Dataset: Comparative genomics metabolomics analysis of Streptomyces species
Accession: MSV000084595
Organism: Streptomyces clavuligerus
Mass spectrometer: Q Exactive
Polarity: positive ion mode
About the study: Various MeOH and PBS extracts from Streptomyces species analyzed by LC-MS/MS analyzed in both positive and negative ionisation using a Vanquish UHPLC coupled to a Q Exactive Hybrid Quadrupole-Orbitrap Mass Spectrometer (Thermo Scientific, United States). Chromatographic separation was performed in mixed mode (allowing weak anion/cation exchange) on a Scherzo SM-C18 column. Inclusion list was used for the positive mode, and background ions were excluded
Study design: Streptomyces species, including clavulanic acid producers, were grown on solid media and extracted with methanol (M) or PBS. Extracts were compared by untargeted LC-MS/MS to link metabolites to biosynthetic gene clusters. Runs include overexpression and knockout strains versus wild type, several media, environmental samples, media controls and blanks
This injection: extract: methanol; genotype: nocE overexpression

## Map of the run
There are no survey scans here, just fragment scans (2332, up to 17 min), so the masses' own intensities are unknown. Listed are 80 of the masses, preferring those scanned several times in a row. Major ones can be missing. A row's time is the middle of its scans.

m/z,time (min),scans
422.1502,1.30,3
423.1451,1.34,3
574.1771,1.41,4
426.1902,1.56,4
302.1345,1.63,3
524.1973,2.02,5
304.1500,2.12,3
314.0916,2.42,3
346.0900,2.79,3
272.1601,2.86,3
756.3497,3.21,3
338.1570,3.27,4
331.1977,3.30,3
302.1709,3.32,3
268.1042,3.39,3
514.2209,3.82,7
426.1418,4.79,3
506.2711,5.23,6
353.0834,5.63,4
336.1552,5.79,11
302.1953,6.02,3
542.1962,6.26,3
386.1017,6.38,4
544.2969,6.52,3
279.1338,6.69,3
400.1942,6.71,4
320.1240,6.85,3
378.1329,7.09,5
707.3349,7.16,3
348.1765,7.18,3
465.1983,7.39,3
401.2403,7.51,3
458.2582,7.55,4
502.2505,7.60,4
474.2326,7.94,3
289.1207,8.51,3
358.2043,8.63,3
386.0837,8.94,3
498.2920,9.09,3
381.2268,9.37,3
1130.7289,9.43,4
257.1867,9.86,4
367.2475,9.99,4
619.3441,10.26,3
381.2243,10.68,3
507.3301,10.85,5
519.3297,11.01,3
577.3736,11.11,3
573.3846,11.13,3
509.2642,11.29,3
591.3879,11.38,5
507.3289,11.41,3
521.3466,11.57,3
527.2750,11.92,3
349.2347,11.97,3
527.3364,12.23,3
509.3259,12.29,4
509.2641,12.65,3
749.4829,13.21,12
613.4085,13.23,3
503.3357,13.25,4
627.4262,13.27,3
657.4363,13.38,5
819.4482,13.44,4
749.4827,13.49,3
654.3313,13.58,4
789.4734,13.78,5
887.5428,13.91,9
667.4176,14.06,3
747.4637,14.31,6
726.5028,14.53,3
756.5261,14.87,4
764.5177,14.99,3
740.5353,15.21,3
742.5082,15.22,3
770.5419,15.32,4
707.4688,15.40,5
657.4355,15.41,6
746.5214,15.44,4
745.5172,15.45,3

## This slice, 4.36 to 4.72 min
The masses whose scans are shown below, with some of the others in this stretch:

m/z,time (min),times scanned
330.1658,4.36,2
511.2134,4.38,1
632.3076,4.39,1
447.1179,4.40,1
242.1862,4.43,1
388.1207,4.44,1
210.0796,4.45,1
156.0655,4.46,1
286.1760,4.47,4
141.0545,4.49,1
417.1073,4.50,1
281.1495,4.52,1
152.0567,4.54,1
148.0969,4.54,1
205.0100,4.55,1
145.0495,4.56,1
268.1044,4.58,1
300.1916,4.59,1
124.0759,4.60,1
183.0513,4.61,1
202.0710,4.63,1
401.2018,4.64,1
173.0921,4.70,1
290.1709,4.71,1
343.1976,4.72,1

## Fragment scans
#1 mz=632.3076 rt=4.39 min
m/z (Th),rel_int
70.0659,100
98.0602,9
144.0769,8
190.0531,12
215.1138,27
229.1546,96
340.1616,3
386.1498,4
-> Fragments with one fitting formula: 144.0769 C5H10N3O2+, 98.0602 C5H8NO+.

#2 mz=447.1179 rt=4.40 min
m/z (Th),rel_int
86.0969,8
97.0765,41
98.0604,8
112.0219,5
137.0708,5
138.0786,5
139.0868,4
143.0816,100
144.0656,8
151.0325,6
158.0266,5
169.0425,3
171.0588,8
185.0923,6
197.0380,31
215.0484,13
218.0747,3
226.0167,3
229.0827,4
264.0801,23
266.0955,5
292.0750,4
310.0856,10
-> Tentatively Cephamycin C, COC1(NC(=O)CCCC(N)C(=O)O)C(=O)N2C(C(=O)O)=C(COC(N)=O)CSC21 (C16H22N4O9S, [M+H]+). Confidence 0.69.
Chance of each structure for C16H22N4O9S [M+H]+: Cephamycin C, COC1(NC(=O)CCCC(N)C(=O)O)C(=O)N2C(C(=O)O)=C(COC(N)=O)CSC21 0.69; none of these 0.31
Fragment ions: 86.0969 C5H12N+; 97.0765 C5H9N2+; 98.0604 C5H8NO+; 112.0219 C5H6NS+; 137.0708 C7H9N2O+; 143.0816 C6H11N2O2+; 144.0656 C6H10NO3+; 151.0325 C7H7N2S+; 158.0266 C6H8NO2S+; 171.0588 C7H11N2OS+; 185.0923 C8H13N2O3+; 215.0484 C8H11N2O3S+; 264.0801 C12H14N3O2S+; 266.0955 C12H16N3O2S+; 310.0856 C13H16N3O4S+

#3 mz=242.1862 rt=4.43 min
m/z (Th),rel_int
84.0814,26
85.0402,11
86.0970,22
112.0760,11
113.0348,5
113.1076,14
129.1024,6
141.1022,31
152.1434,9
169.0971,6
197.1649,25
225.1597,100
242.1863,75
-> C12H24N3O2+; most likely C12H23N3O2 as [M+H]+. No structure assigned. Confidence 0.74.
Chance of each structure for C12H23N3O2 [M+H]+: 3-(4-aminobutyl)-6-(2-methylpropyl)piperazine-2,5-dione, CC(C)CC1NC(=O)C(CCCCN)NC1=O 0.40; 3-(4-aminobutyl)-6-[(2S)-butan-2-yl]piperazine-2,5-dione, CCC(C)C1NC(=O)C(CCCCN)NC1=O (in silico) 0.10; none of these 0.50
Fragment ions: 84.0814 C5H10N+; 85.0402 C3H5N2O+; 86.0970 C5H12N+; 112.0760 C6H10NO+; 113.0348 C4H5N2O2+; 113.1076 C6H13N2+; 129.1024 C6H13N2O+; 141.1022 C7H13N2O+; 152.1434 C10H18N+; 169.0971 C8H13N2O2+; 197.1649 C11H21N2O+; 225.1597 C12H21N2O2+; 242.1863 C12H24N3O2+ precursor

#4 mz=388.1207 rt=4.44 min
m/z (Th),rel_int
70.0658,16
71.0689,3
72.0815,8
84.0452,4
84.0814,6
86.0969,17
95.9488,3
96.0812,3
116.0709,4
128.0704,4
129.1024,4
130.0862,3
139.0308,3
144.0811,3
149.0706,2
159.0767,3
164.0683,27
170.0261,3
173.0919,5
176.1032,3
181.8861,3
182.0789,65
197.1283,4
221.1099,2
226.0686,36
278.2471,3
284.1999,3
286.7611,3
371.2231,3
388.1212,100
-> C14H23NNaO10+; most likely C14H23NO10 as [M+Na]+. No structure assigned. Confidence 0.88.
Fragment ions: 70.0658 C4H8N+; 72.0815 C4H10N+; 84.0452 C4H6NO+; 84.0814 C5H10N+; 86.0969 C5H12N+; 96.0812 C6H10N+; 116.0709 C5H10NO2+; 128.0704 C6H10NO2+; 130.0862 C6H12NO2+; 144.0811 C10H10N+; 164.0683 C7H11NNaO2+; 182.0789 C7H13NNaO3+; 226.0686 C8H13NNaO5+; 388.1212 C14H23NNaO10+ precursor

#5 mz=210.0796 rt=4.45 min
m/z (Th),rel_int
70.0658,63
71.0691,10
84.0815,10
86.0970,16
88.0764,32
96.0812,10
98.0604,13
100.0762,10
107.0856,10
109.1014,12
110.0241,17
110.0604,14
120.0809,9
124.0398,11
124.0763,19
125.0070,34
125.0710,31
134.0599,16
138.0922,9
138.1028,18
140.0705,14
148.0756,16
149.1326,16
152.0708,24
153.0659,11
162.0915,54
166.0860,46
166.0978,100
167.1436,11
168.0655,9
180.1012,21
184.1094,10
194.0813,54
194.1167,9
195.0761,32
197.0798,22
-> Tentative composition C7H16NO4S+. A better scan would help confirm this. Some main peaks are unassigned, so the spectrum may be mixed.

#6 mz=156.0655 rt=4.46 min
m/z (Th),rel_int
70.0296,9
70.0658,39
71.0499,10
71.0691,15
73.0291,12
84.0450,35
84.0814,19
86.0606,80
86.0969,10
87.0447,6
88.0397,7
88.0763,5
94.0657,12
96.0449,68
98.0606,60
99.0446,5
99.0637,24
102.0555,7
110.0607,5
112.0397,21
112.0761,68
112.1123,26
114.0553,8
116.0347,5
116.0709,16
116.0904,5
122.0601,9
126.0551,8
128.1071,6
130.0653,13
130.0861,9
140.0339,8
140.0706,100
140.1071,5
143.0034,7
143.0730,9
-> The ion is C7H10NO3+. Confidence 1.00.
Fragment ions: 70.0296 C3H4NO+; 70.0658 C4H8N+; 71.0499 C4H7O+; 73.0291 C3H5O2+; 84.0450 C4H6NO+; 84.0814 C5H10N+; 86.0606 C4H8NO+; 87.0447 C4H7O2+; 88.0397 C3H6NO2+; 94.0657 C6H8N+; 96.0449 C5H6NO+; 98.0606 C5H8NO+; 99.0446 C5H7O2+; 102.0555 C4H8NO2+; 110.0607 C6H8NO+; 112.0397 C5H6NO2+; 112.0761 C6H10NO+; 114.0553 C5H8NO2+; 116.0347 C4H6NO3+; 126.0551 C6H8NO2+; 140.0339 C6H6NO3+

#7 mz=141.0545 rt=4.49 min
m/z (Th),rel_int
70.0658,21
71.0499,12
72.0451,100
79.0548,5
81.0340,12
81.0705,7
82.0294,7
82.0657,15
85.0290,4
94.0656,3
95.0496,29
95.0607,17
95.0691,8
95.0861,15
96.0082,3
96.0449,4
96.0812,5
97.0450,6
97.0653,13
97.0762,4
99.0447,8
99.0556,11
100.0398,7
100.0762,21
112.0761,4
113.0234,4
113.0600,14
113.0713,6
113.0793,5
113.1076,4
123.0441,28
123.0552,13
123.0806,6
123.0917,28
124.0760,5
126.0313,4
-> Precursor loses H2O to 123.0441, CO to 113.0600, CO2 to 97.0653, CH2O2 to 95.0496. Fragments with one fitting formula: 123.0441 C7H7O2+, 113.0600 C6H9O2+, 100.0398 C4H6NO2+, 99.0556 C4H7N2O+, 97.0653 C6H9O+, 95.0607 C5H7N2+, 95.0496 C6H7O+, 81.0340 C5H5O+, 79.0548 C6H7+.

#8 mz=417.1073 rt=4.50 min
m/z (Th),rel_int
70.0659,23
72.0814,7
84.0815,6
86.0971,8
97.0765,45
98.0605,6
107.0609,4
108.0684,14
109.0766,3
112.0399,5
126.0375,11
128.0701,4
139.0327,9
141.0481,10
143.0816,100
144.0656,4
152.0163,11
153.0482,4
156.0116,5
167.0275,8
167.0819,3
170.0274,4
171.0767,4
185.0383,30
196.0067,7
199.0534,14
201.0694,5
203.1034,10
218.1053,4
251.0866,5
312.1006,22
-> [M+H]+ of C15H20N4O8S; a weak lead is O-Carbamoyl-deacetylcephalosporin C, NC(=O)OCC1=C(C(=O)O)N2C(=O)C(NC(=O)CCCC(N)C(=O)O)C2SC1 or something close to it. Confidence 0.52. Class: Lactams.
Chance of each structure for C15H20N4O8S [M+H]+: O-Carbamoyl-deacetylcephalosporin C, NC(=O)OCC1=C(C(=O)O)N2C(=O)C(NC(=O)CCCC(N)C(=O)O)C2SC1 0.43; none of these 0.57
Fragment ions: 70.0659 C4H8N+; 72.0814 C4H10N+; 84.0815 C5H10N+; 86.0971 C5H12N+; 97.0765 C5H9N2+; 98.0605 C5H8NO+; 108.0684 C6H8N2+•; 112.0399 C5H6NO2+; 126.0375 C6H8NS+; 128.0701 C6H10NO2+; 139.0327 C6H7N2S+; 141.0481 C6H9N2S+; 143.0816 C6H11N2O2+; 144.0656 C6H10NO3+; 152.0163 C7H6NOS+; 153.0482 C7H9N2S+; 156.0116 C6H6NO2S+; 167.0275 C7H7N2OS+; 196.0067 C8H6NO3S+; 199.0534 C8H11N2O2S+; 201.0694 C8H13N2O2S+; 203.1034 C8H15N2O4+

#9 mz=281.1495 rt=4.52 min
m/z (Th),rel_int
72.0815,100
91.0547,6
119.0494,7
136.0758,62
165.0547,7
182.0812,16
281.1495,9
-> C14H20N2O4, seen as [M+H]+. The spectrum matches Val-Tyr, CC(C)C(N)C(=O)NC(Cc1ccc(O)cc1)C(=O)O (MSI level 2).
Fragment ions: 72.0815 C4H10N+ valine immonium; 91.0547 C7H7+ benzyl/tropylium; 119.0494 C8H7O+; 136.0758 C8H10NO+ tyrosine immonium; 165.0547 C9H9O3+ (piece *C(Cc1ccc(O)cc1)C(=O)O); 182.0812 C9H12NO3+ (piece *NC(Cc1ccc(O)cc1)C(=O)O); 281.1495 C14H21N2O4+ precursor

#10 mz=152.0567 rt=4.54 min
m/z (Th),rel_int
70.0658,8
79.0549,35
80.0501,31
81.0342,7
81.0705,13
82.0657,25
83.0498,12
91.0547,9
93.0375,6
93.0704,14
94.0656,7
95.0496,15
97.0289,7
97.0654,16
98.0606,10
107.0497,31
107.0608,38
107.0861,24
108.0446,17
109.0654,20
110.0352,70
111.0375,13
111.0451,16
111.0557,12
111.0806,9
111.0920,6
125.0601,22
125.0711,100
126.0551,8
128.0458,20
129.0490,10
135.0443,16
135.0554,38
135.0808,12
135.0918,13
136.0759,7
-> Tentative composition C5H6N5O+. Some main peaks are unassigned, so the spectrum may be mixed.

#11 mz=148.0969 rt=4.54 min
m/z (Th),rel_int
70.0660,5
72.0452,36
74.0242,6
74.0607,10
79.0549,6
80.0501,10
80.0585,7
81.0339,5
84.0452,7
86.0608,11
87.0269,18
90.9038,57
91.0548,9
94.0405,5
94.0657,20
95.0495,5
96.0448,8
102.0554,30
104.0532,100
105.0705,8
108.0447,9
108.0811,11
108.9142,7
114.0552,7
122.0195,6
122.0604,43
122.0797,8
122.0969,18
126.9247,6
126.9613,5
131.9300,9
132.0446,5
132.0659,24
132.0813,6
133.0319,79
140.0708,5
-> The ion is C6H14NO3+. Some main peaks are unassigned, so the spectrum may be mixed.

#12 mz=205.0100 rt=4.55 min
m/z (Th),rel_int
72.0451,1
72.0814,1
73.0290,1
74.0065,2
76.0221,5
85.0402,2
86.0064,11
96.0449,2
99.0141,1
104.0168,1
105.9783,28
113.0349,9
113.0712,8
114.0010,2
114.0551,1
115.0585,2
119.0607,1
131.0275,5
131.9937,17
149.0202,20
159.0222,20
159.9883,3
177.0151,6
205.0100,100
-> [M+H]+ of C6H8N2O2S2; a weak lead is 3,4-dithia-7,9-diazabicyclo[4.2.2]decane-8,10-dione, O=C1NC2CSSCC1NC2=O or something close to it. Confidence 0.52.
Fragment ions: 72.0451 C3H6NO+; 73.0290 C3H5O2+; 74.0065 C2H4NS+; 76.0221 C2H6NS+; 85.0402 C3H5N2O+; 86.0064 C3H4NS+; 96.0449 C5H6NO+; 105.9783 C2H4NS2+; 113.0349 C4H5N2O2+; 113.0712 C5H9N2O+; 114.0010 C4H4NOS+; 131.0275 C4H7N2OS+; 131.9937 C4H6NS2+; 149.0202 C4H9N2S2+; 159.0222 C5H7N2O2S+; 159.9883 C5H6NOS2+; 177.0151 C5H9N2OS2+; 205.0100 C6H9N2O2S2+ precursor

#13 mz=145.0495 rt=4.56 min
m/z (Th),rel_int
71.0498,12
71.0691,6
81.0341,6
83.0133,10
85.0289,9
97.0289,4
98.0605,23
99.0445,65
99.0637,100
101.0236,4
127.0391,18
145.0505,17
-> Tentative composition C6H9O4+.

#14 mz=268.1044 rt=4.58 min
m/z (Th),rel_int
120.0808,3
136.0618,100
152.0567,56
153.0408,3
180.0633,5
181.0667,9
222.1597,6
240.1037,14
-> Tentatively Adenosine, Nc1ncnc2c1ncn2C1OC(CO)C(O)C1O (C10H13N5O4, [M+H]+). Confidence 0.65.
Chance of each structure for C10H13N5O4 [M+H]+: Adenosine, Nc1ncnc2c1ncn2C1OC(CO)C(O)C1O 0.65; none of these 0.35
Fragment ions: 136.0618 C5H6N5+; 152.0567 C5H6N5O+

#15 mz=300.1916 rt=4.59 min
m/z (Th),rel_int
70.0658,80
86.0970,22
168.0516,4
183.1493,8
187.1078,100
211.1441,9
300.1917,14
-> C14H26N3O4+; most likely C14H25N3O4 as [M+H]+. No structure assigned. Confidence 1.00.
Chance of each structure for C14H25N3O4 [M+H]+: Ile-Pro-Ala, CCC(C)C(N)C(=O)N1CCCC1C(=O)NC(C)C(=O)O 0.16; Leu-Pro-Ala, CC(C)CC(N)C(=O)N1CCCC1C(=O)NC(C)C(=O)O 0.11; none of these 0.73
Fragment ions: 70.0658 C4H8N+; 86.0970 C5H12N+; 183.1493 C10H19N2O+; 187.1078 C8H15N2O3+; 211.1441 C11H19N2O2+; 300.1917 C14H26N3O4+ precursor

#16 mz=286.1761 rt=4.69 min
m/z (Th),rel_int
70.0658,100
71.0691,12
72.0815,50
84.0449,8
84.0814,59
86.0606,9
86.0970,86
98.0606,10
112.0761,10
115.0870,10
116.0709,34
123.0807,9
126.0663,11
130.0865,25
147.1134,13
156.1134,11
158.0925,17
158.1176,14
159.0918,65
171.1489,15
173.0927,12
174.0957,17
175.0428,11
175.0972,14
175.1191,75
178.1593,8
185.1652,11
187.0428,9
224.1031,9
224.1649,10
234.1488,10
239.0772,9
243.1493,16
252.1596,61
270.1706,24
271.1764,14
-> Tentative composition C13H24N3O4+. Confidence 0.63.
Fragment ions: 70.0658 C4H8N+; 72.0815 C4H10N+; 84.0449 C4H6NO+; 84.0814 C5H10N+; 86.0606 C4H8NO+; 86.0970 C5H12N+; 98.0606 C5H8NO+; 112.0761 C6H10NO+; 115.0870 C5H11N2O+; 116.0709 C5H10NO2+; 123.0807 C8H11O+; 126.0663 C5H8N3O+; 130.0865 C6H12NO2+; 147.1134 C6H15N2O2+; 156.1134 C7H14N3O+; 158.0925 C6H12N3O2+; 158.1176 C8H16NO2+; 159.0918 C10H11N2+; 171.1489 C9H19N2O+; 173.0927 C7H13N2O3+; 175.0972 C8H15O4+; 178.1593 C12H20N+; 185.1652 C10H21N2O+; 224.1031 C10H14N3O3+

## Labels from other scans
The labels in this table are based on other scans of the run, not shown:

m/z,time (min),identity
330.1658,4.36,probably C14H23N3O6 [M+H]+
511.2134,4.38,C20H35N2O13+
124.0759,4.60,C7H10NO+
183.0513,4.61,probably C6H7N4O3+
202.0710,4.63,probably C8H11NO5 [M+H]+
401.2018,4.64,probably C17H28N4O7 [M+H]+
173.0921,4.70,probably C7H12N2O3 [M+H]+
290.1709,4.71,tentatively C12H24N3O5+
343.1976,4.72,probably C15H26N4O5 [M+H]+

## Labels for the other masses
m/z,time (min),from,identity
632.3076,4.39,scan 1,unassigned
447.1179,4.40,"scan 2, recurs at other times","tentatively Cephamycin C, C16H22N4O9S [M+H]+ (perhaps background, or a peak's tail)"
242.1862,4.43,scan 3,probably C12H23N3O2 [M+H]+
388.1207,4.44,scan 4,probably C14H23NO10 [M+Na]+
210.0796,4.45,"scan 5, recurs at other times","tentatively C7H16NO4S+ (the spectrum may be mixed) (perhaps background, or a peak's tail)"
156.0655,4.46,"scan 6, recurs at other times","C7H10NO3+ (perhaps background, or a peak's tail)"
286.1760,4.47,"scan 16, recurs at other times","tentatively C13H24N3O4+ (perhaps background, or a peak's tail)"
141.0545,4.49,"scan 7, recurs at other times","unassigned (perhaps background, or a peak's tail)"
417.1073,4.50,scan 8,"tentatively O-Carbamoyl-deacetylcephalosporin C or an isomer, C15H20N4O8S [M+H]+"
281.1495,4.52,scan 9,"putatively Val-Tyr, C14H20N2O4 [M+H]+"
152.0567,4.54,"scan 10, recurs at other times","tentatively C5H6N5O+ (the spectrum may be mixed) (perhaps background, or a peak's tail)"
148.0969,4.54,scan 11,probably C6H14NO3+ (the spectrum may be mixed)
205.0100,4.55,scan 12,"tentatively 3,4-dithia-7,9-diazabicyclo[4.2.2]decane-8,10-dione or an isomer, C6H8N2O2S2 [M+H]+"
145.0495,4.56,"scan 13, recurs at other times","tentatively C6H9O4+ (perhaps background, or a peak's tail)"
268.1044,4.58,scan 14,"tentatively Adenosine, C10H13N5O4 [M+H]+"
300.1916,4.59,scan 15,probably C14H25N3O4 [M+H]+